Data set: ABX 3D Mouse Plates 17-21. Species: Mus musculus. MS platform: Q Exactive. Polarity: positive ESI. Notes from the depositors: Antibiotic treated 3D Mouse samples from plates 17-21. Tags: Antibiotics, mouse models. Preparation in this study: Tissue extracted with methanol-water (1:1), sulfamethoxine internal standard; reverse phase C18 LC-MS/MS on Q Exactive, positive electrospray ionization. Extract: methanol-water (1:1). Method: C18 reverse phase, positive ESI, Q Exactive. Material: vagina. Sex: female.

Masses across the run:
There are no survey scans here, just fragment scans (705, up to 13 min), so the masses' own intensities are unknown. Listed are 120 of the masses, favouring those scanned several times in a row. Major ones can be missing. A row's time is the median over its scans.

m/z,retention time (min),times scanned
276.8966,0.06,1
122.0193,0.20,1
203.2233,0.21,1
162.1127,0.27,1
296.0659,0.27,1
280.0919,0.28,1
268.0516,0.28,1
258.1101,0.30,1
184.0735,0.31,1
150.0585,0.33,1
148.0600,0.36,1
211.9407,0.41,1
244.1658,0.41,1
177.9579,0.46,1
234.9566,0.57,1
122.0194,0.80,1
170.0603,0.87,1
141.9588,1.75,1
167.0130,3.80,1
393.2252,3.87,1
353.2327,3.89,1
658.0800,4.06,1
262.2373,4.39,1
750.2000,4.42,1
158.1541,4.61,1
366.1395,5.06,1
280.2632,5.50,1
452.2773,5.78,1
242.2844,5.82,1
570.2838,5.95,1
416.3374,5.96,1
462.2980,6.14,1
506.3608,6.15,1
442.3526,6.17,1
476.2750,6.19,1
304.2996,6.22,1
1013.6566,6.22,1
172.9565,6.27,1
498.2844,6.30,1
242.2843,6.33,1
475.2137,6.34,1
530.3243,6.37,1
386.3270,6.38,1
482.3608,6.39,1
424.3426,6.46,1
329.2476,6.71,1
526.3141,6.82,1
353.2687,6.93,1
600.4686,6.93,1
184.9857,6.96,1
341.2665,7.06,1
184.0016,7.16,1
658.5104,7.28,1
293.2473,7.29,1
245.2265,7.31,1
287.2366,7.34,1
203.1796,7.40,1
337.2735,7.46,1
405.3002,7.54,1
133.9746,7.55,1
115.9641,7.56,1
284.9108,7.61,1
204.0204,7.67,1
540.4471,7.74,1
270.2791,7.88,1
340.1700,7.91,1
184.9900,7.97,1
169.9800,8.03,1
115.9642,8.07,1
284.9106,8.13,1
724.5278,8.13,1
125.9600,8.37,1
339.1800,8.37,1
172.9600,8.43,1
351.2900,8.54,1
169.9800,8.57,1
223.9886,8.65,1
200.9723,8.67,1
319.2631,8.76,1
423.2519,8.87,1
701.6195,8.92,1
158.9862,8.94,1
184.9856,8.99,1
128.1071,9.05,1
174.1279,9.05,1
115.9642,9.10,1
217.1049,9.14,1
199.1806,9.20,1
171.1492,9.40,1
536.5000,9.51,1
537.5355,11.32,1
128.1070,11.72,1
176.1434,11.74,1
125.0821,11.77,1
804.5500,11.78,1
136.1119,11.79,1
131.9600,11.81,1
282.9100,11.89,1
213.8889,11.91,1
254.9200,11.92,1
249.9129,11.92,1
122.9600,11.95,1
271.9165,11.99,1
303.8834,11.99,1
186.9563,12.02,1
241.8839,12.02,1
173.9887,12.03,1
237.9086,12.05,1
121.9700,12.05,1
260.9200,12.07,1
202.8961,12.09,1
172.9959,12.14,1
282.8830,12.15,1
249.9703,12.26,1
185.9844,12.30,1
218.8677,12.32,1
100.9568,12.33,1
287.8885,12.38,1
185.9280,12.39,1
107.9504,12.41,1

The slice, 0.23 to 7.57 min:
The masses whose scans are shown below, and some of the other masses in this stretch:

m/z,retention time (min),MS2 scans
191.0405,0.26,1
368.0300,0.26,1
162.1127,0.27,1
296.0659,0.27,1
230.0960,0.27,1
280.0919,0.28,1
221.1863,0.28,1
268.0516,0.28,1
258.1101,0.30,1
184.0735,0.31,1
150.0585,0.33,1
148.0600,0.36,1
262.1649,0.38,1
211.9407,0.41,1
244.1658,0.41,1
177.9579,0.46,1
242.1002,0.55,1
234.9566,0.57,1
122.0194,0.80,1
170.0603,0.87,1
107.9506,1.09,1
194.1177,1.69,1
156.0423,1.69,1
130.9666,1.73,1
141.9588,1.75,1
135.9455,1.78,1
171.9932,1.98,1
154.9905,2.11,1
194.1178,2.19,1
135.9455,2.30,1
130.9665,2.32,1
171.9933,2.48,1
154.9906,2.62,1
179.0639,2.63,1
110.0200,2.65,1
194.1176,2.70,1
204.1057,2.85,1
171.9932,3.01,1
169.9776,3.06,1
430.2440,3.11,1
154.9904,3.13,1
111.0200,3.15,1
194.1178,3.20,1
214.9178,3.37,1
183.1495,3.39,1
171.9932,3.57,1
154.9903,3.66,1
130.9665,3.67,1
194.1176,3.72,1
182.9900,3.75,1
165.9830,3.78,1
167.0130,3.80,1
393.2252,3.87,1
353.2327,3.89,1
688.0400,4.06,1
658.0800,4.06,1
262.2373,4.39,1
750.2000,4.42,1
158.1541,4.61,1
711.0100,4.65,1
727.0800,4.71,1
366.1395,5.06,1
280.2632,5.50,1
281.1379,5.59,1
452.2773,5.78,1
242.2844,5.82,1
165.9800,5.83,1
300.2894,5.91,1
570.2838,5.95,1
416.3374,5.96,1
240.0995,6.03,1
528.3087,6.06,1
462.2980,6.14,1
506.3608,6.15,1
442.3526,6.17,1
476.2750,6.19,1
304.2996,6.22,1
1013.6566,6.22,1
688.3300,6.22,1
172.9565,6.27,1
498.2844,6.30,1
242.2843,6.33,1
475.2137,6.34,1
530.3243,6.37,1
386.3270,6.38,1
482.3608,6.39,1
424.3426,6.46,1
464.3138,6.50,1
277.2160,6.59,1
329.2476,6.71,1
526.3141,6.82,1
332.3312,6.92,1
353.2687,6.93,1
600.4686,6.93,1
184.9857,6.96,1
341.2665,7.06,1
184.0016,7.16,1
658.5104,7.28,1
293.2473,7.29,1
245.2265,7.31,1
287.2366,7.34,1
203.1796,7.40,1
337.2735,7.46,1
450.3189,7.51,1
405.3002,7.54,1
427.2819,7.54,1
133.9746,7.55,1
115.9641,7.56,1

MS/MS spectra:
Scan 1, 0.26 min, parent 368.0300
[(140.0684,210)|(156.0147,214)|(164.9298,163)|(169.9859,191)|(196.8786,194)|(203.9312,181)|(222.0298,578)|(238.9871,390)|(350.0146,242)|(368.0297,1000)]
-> Precursor loses C5H7NO3 to 238.9871.

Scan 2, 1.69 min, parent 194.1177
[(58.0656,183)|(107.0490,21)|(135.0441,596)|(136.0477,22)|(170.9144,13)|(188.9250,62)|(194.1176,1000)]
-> Tentatively (4-carboxyphenyl)methyl-trimethylazanium, C[N+](C)(C)Cc1ccc(C(=O)O)cc1 (C11H16NO2, [M]+).
Assigned peaks: 194.1176 C11H16NO2+ precursor; 135.0441 C8H7O2+ (C3H9N lost); 58.0656 C3H8N+
Structure candidates for C11H16NO2 [M]+, most likely first: (4-carboxyphenyl)methyl-trimethylazanium, C[N+](C)(C)Cc1ccc(C(=O)O)cc1 (0.57); (3-carboxyphenyl)methyl-trimethylazanium, C[N+](C)(C)Cc1cccc(C(=O)O)c1 (0.06); something else (0.37)

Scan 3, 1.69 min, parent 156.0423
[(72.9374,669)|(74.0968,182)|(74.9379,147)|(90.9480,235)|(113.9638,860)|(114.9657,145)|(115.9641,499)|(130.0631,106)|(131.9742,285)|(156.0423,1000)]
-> Likely inorganic or metal-containing ion. A better scan would help confirm this.

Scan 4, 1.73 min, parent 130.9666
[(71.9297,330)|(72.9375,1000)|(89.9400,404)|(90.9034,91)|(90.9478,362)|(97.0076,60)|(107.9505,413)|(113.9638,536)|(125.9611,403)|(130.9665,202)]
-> Likely inorganic or metal-containing ion.

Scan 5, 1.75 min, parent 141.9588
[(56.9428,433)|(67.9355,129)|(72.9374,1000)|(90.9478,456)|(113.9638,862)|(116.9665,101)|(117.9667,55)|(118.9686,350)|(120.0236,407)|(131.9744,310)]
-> Likely inorganic or metal-containing ion.

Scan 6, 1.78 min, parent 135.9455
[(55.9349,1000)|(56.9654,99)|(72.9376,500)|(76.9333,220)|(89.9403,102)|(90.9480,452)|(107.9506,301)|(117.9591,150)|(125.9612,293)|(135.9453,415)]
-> Likely inorganic or metal-containing ion.

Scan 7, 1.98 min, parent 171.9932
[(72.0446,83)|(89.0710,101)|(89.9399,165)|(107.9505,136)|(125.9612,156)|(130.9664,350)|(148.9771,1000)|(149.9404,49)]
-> Likely inorganic or metal-containing ion.

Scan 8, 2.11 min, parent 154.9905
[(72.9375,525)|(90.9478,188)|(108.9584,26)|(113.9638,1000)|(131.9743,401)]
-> Likely inorganic or metal-containing ion.

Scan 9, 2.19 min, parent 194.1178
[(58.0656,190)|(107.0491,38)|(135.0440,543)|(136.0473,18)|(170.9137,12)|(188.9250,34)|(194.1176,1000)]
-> Tentatively (4-carboxyphenyl)methyl-trimethylazanium, C[N+](C)(C)Cc1ccc(C(=O)O)cc1 (C11H16NO2, [M]+).
Assigned peaks: 194.1176 C11H16NO2+ precursor; 135.0440 C8H7O2+ (C3H9N lost); 107.0491 C7H7O+ (C4H9NO lost); 58.0656 C3H8N+
Structure candidates for C11H16NO2 [M]+, most likely first: (4-carboxyphenyl)methyl-trimethylazanium, C[N+](C)(C)Cc1ccc(C(=O)O)cc1 (0.57); (3-carboxyphenyl)methyl-trimethylazanium, C[N+](C)(C)Cc1cccc(C(=O)O)c1 (0.06); something else (0.37)

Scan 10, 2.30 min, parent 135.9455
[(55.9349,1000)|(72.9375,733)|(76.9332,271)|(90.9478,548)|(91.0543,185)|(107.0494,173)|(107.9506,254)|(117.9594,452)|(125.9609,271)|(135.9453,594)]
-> Likely inorganic or metal-containing ion.

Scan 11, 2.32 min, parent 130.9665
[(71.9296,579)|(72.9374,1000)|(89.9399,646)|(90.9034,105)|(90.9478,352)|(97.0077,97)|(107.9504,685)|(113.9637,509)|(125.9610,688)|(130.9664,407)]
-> Reads as iron adduct ion (FeC2H5NO2+).

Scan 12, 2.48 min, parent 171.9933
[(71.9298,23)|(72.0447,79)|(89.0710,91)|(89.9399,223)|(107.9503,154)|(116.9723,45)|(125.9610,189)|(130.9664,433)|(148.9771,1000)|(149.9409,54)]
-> Likely inorganic or metal-containing ion.

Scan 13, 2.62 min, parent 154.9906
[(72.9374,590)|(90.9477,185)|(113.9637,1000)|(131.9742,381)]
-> Likely inorganic or metal-containing ion.

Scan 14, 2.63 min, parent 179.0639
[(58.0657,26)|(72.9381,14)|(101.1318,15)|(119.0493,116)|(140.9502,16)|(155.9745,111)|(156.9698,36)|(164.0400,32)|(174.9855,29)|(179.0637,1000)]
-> Likely inorganic or metal-containing ion. A better scan would help confirm this.

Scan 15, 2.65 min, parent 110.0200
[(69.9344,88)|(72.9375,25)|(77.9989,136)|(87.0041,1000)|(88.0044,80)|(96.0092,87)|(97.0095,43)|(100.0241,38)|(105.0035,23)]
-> Likely inorganic or metal-containing ion. A better scan would help confirm this.

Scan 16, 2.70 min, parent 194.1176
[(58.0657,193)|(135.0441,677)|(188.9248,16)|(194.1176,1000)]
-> Tentatively (4-carboxyphenyl)methyl-trimethylazanium, C[N+](C)(C)Cc1ccc(C(=O)O)cc1 or a related isomer (C11H16NO2, [M]+).
Assigned peaks: 194.1176 C11H16NO2+ precursor; 135.0441 C8H7O2+ (C3H9N lost); 58.0657 C3H8N+
Structure candidates for C11H16NO2 [M]+, most likely first: (4-carboxyphenyl)methyl-trimethylazanium, C[N+](C)(C)Cc1ccc(C(=O)O)cc1 (0.29); (3-carboxyphenyl)methyl-trimethylazanium, C[N+](C)(C)Cc1cccc(C(=O)O)c1 (0.03); something else (0.68)

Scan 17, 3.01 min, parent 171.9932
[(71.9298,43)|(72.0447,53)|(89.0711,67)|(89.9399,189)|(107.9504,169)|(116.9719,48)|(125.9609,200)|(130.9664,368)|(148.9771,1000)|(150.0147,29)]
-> Likely inorganic or metal-containing ion.

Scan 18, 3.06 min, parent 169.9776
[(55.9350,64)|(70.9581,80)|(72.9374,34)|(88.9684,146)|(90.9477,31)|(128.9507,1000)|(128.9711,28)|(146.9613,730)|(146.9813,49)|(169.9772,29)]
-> Likely inorganic or metal-containing ion.

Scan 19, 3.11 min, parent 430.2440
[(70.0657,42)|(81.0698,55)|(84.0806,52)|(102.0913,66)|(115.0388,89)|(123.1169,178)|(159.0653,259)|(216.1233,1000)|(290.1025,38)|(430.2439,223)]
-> [M+H]+ of C21H35NO8, probably COC(=O)CCC(=O)OCCN1C(C)(C)CC(OC(=O)CCC(=O)OC)CC1(C)C.
Assigned peaks: 430.2439 C21H36NO8+ precursor; 216.1233 C10H18NO4+; 159.0653 C7H11O4+ from *CCOC(=O)CCC(=O)OC; 123.1169 C9H15+; 115.0388 C5H7O3+ from *C(=O)CCC(=O)OC; 102.0913 C5H12NO+; 84.0806 C5H10N+ tetrahydropyridinium (piperidine type); 81.0698 C6H9+; 70.0657 C4H8N+
Structure candidates for C21H35NO8 [M+H]+, most likely first: COC(=O)CCC(=O)OCCN1C(C)(C)CC(OC(=O)CCC(=O)OC)CC1(C)C (0.77); something else (0.23)

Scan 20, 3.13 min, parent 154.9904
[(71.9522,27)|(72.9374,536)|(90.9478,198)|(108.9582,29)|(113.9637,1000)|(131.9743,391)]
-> Likely inorganic or metal-containing ion.

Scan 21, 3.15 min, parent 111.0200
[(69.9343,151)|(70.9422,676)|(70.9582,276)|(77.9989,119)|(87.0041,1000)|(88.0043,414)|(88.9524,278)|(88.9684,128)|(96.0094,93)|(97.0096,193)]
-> Likely inorganic or metal-containing ion. A better scan would help confirm this.

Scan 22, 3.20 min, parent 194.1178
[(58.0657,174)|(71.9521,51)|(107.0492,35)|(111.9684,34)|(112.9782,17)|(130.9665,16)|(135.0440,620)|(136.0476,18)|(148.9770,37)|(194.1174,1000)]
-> Ion C11H16NO2+, likely [M]+ of C11H16NO2; structure open. A better scan would help confirm this.
Assigned peaks: 194.1174 C11H16NO2+ precursor; 135.0440 C8H7O2+ (C3H9N lost); 107.0492 C7H7O+ (C4H9NO lost); 58.0657 C3H8N+
Structure candidates for C11H16NO2 [M]+, most likely first: (4-carboxyphenyl)methyl-trimethylazanium, C[N+](C)(C)Cc1ccc(C(=O)O)cc1 (0.43); (3-carboxyphenyl)methyl-trimethylazanium, C[N+](C)(C)Cc1cccc(C(=O)O)c1 (0.03); something else (0.54)

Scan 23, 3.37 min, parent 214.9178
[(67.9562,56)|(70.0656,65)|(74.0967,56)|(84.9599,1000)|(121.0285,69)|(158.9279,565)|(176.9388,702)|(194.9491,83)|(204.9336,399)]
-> Likely inorganic or metal-containing ion.

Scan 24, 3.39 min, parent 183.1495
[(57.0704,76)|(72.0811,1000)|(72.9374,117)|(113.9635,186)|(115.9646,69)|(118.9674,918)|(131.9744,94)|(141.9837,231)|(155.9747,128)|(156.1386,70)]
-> Ion formula probably C10H19N2O+. Some main peaks are unassigned, so the spectrum may be mixed.

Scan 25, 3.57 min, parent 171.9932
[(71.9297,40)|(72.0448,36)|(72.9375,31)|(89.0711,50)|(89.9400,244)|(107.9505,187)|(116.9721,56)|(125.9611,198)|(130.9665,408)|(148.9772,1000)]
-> Likely inorganic or metal-containing ion.

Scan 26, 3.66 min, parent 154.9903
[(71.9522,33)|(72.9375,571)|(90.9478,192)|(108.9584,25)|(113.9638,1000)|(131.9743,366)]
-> Likely inorganic or metal-containing ion.

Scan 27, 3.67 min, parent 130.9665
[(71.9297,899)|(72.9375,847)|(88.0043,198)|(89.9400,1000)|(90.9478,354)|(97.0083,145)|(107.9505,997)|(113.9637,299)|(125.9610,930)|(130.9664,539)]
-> Reads as iron adduct ion (FeC2H5NO2+).

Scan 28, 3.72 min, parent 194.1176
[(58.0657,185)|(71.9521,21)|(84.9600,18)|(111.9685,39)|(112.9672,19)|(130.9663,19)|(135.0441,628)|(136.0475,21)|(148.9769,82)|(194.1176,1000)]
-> Composition C11H16NO2+; not identified further. A better scan would help confirm this.
Assigned peaks: 194.1176 C11H16NO2+ precursor; 135.0441 C8H7O2+ (C3H9N lost); 58.0657 C3H8N+
Structure candidates for C11H16NO2 [M]+, most likely first: (4-carboxyphenyl)methyl-trimethylazanium, C[N+](C)(C)Cc1ccc(C(=O)O)cc1 (0.47); something else (0.53)

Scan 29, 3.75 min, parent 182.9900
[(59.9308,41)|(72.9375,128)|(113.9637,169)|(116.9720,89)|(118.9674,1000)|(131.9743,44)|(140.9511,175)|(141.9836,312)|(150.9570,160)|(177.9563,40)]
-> Likely inorganic or metal-containing ion.

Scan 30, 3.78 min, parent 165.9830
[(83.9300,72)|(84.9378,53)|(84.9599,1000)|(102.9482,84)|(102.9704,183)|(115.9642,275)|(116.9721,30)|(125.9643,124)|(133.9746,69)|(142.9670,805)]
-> Likely inorganic or metal-containing ion.

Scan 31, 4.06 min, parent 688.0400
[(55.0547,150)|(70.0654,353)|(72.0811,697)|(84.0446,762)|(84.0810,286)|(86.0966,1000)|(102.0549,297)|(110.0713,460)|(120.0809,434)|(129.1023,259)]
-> By mass alone: 129.1023 C6H13N2O+, 120.0809 C8H10N+, 110.0713 C5H8N3+, 102.0549 C4H8NO2+, 86.0966 C5H12N+, 84.0810 C5H10N+, 84.0446 C4H6NO+, 72.0811 C4H10N+, 70.0654 C4H8N+, 55.0547 C4H7+. Often a marker: 120.0809 (phenylalanine immonium), 110.0713 (histidine immonium), 86.0966 (leucine or isoleucine immonium); isomers are possible.

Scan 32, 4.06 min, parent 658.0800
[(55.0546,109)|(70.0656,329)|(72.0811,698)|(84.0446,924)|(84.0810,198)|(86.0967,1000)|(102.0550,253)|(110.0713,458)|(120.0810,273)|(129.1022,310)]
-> By mass alone: 129.1022 C6H13N2O+, 120.0810 C8H10N+, 110.0713 C5H8N3+, 102.0550 C4H8NO2+, 86.0967 C5H12N+, 84.0810 C5H10N+, 84.0446 C4H6NO+, 72.0811 C4H10N+, 70.0656 C4H8N+, 55.0546 C4H7+. Often a marker: 120.0810 (phenylalanine immonium), 110.0713 (histidine immonium), 86.0967 (leucine or isoleucine immonium); isomers are possible.

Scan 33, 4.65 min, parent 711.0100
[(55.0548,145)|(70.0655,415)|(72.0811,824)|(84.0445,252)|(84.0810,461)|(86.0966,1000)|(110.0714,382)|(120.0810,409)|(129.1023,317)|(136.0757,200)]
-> By mass alone: 136.0757 C8H10NO+, 129.1023 C6H13N2O+, 120.0810 C8H10N+, 110.0714 C5H8N3+, 86.0966 C5H12N+, 84.0810 C5H10N+, 84.0445 C4H6NO+, 72.0811 C4H10N+, 70.0655 C4H8N+, 55.0548 C4H7+. Often a marker: 136.0757 (tyrosine immonium), 120.0810 (phenylalanine immonium), 110.0714 (histidine immonium); isomers are possible.

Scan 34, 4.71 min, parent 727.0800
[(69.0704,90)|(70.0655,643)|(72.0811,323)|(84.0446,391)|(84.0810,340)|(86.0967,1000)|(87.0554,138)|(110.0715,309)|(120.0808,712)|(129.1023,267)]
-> By mass alone: 129.1023 C6H13N2O+, 120.0808 C8H10N+, 110.0715 C5H8N3+, 87.0554 C3H7N2O+, 86.0967 C5H12N+, 84.0810 C5H10N+, 84.0446 C4H6NO+, 72.0811 C4H10N+, 70.0655 C4H8N+, 69.0704 C5H9+. Often a marker: 120.0808 (phenylalanine immonium), 110.0715 (histidine immonium), 86.0967 (leucine or isoleucine immonium); isomers are possible.

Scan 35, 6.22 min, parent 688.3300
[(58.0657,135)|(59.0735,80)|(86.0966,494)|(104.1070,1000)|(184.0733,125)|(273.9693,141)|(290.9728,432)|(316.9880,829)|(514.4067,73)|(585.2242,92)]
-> By mass alone: 104.1070 C5H14NO+, 86.0966 C5H12N+, 58.0657 C3H8N+. Often a marker: 104.1070 (choline); isomers are possible.

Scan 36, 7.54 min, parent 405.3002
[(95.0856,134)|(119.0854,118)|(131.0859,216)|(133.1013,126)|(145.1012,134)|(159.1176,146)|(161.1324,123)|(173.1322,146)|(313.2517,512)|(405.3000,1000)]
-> Composition C25H41O4+; not identified further.
Assigned peaks: 405.3000 C25H41O4+ precursor; 173.1322 C13H17+; 161.1324 C12H17+; 159.1176 C12H15+; 145.1012 C11H13+; 133.1013 C10H13+; 131.0859 C10H11+; 119.0854 C9H11+; 95.0856 C7H11+

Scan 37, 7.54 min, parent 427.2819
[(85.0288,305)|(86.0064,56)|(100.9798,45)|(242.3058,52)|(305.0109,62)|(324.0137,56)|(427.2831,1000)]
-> Ion formula probably C25H40NaO4+. A better scan would help confirm this.
Assigned peaks: 427.2831 C25H40NaO4+ precursor; 85.0288 C4H5O2+
Structure candidates for C25H40O4 [M+Na]+, most likely first: CC(=O)OC1CCC2C3CCC4CC(C5(C)OCCO5)CCC4(C)C3CCC12C (0.16); something else (0.84)

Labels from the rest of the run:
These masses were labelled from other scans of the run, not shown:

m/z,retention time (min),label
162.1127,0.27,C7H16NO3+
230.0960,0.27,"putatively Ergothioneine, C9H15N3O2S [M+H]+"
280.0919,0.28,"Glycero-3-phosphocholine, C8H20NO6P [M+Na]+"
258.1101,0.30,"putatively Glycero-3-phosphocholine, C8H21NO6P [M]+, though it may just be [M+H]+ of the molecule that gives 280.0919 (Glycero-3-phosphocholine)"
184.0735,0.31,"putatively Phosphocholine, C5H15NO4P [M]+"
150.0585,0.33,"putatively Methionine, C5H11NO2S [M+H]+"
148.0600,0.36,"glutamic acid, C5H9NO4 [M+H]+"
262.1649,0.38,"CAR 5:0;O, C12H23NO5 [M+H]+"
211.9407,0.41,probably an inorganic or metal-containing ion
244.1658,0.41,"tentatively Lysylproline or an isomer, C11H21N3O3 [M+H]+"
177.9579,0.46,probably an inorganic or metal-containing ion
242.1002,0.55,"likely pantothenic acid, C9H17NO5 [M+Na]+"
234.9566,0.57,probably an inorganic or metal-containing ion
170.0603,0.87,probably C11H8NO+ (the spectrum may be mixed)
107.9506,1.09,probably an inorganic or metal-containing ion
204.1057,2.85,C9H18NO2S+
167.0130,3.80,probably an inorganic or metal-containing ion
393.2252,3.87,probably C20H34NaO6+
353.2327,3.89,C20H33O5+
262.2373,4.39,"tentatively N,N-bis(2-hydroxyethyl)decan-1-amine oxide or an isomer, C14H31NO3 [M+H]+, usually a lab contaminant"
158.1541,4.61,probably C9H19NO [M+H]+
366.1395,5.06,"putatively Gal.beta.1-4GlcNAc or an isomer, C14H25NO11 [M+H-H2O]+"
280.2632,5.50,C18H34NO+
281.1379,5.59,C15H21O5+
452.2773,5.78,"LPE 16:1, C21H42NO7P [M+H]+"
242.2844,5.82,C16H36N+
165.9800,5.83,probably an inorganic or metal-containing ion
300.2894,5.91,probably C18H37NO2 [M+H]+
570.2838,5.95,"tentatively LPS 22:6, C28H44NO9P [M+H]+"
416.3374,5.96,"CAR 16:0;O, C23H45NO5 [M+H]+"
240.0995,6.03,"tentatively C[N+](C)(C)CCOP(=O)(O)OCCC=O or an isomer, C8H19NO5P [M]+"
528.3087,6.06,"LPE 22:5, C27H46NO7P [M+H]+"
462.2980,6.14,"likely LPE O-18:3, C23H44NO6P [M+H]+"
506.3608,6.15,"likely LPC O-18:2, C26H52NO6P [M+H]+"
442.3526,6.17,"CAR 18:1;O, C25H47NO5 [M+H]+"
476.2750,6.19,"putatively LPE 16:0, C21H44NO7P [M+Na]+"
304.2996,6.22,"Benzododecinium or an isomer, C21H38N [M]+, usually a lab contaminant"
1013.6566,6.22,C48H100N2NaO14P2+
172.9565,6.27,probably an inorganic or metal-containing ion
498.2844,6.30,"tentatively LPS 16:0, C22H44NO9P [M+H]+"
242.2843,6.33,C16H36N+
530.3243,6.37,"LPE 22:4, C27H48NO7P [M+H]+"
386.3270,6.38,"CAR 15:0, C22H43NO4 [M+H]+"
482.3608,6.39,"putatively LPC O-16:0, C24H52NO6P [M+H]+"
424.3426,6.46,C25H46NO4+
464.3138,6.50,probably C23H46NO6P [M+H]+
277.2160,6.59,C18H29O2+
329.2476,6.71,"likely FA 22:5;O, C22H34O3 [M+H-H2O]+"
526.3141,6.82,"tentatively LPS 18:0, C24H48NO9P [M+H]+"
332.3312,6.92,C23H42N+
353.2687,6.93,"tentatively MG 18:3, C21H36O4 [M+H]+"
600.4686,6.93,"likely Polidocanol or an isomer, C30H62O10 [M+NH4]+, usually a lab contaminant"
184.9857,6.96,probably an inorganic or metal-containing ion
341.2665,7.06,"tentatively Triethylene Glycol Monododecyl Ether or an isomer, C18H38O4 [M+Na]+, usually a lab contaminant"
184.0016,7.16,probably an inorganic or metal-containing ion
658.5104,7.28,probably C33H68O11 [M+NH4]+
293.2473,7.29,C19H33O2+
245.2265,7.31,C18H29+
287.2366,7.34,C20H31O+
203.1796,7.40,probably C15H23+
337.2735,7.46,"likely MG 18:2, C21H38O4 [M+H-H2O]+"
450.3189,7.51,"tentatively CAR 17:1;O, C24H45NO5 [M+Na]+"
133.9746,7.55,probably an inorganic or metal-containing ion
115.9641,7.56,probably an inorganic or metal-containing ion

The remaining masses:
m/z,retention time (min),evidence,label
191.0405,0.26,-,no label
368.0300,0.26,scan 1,no label
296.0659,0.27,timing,probably [M+K]+ of the molecule that gives 280.0919 (Glycero-3-phosphocholine)
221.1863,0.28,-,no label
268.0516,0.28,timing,probably [M+K]+ of the molecule that gives 230.0960 (putatively Ergothioneine)
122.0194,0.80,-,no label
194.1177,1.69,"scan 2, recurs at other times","tentatively (4-carboxyphenyl)methyl-trimethylazanium, C11H16NO2 [M]+, usually a lab contaminant (perhaps background, or a peak's tail)"
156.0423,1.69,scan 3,probably an inorganic or metal-containing ion
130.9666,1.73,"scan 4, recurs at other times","probably an inorganic or metal-containing ion (perhaps background, or a peak's tail)"
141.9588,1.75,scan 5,probably an inorganic or metal-containing ion
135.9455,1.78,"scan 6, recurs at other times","probably an inorganic or metal-containing ion (perhaps background, or a peak's tail)"
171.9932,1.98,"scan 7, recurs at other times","probably an inorganic or metal-containing ion (perhaps background, or a peak's tail)"
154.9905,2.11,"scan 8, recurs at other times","probably an inorganic or metal-containing ion (perhaps background, or a peak's tail)"
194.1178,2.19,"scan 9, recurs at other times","tentatively (4-carboxyphenyl)methyl-trimethylazanium, C11H16NO2 [M]+, usually a lab contaminant (perhaps background, or a peak's tail)"
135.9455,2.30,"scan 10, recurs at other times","probably an inorganic or metal-containing ion (perhaps background, or a peak's tail)"
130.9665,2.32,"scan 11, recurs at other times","probably an iron adduct ion (perhaps background, or a peak's tail)"
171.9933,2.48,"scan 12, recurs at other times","probably an inorganic or metal-containing ion (perhaps background, or a peak's tail)"
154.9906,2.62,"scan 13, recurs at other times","probably an inorganic or metal-containing ion (perhaps background, or a peak's tail)"
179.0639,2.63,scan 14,probably an inorganic or metal-containing ion
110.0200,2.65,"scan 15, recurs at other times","probably an inorganic or metal-containing ion (perhaps background, or a peak's tail)"
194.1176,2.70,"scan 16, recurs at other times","tentatively (4-carboxyphenyl)methyl-trimethylazanium or an isomer, C11H16NO2 [M]+, usually a lab contaminant (perhaps background, or a peak's tail)"
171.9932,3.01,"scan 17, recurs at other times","probably an inorganic or metal-containing ion (perhaps background, or a peak's tail)"
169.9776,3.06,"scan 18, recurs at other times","probably an inorganic or metal-containing ion (perhaps background, or a peak's tail)"
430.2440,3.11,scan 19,"likely COC(=O)CCC(=O)OCCN1C(C)(C)CC(OC(=O)CCC(=O)OC)CC1(C)C, C21H35NO8 [M+H]+, usually a lab contaminant"
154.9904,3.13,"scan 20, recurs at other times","probably an inorganic or metal-containing ion (perhaps background, or a peak's tail)"
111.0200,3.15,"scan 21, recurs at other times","probably an inorganic or metal-containing ion (perhaps background, or a peak's tail)"
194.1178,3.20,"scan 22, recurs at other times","probably C11H16NO2 [M]+ (perhaps background, or a peak's tail)"
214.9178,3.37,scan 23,probably an inorganic or metal-containing ion
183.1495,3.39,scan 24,tentatively C10H19N2O+ (the spectrum may be mixed)
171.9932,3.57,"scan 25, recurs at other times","probably an inorganic or metal-containing ion (perhaps background, or a peak's tail)"
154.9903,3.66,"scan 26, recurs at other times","probably an inorganic or metal-containing ion (perhaps background, or a peak's tail)"
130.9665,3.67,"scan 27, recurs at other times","probably an iron adduct ion (perhaps background, or a peak's tail)"
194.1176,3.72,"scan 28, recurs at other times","probably C11H16NO2+ (perhaps background, or a peak's tail)"
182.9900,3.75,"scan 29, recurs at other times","probably an inorganic or metal-containing ion (perhaps background, or a peak's tail)"
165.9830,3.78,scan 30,probably an inorganic or metal-containing ion
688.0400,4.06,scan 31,no label
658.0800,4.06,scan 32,no label
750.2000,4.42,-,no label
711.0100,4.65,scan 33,no label
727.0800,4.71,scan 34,no label
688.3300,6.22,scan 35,no label
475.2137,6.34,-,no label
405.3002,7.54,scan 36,C25H41O4+
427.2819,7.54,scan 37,tentatively C25H40NaO4+

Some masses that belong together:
- At 0.27 min, 2 masses probably come from one molecule, putatively Ergothioneine (C9H15N3O2S): 230.0960 [M+H]+ and 268.0516 [M+K]+.
- At 0.28 min, 2 masses probably come from one molecule, Glycero-3-phosphocholine (C8H20NO6P): 280.0919 [M+Na]+ and 296.0659 [M+K]+.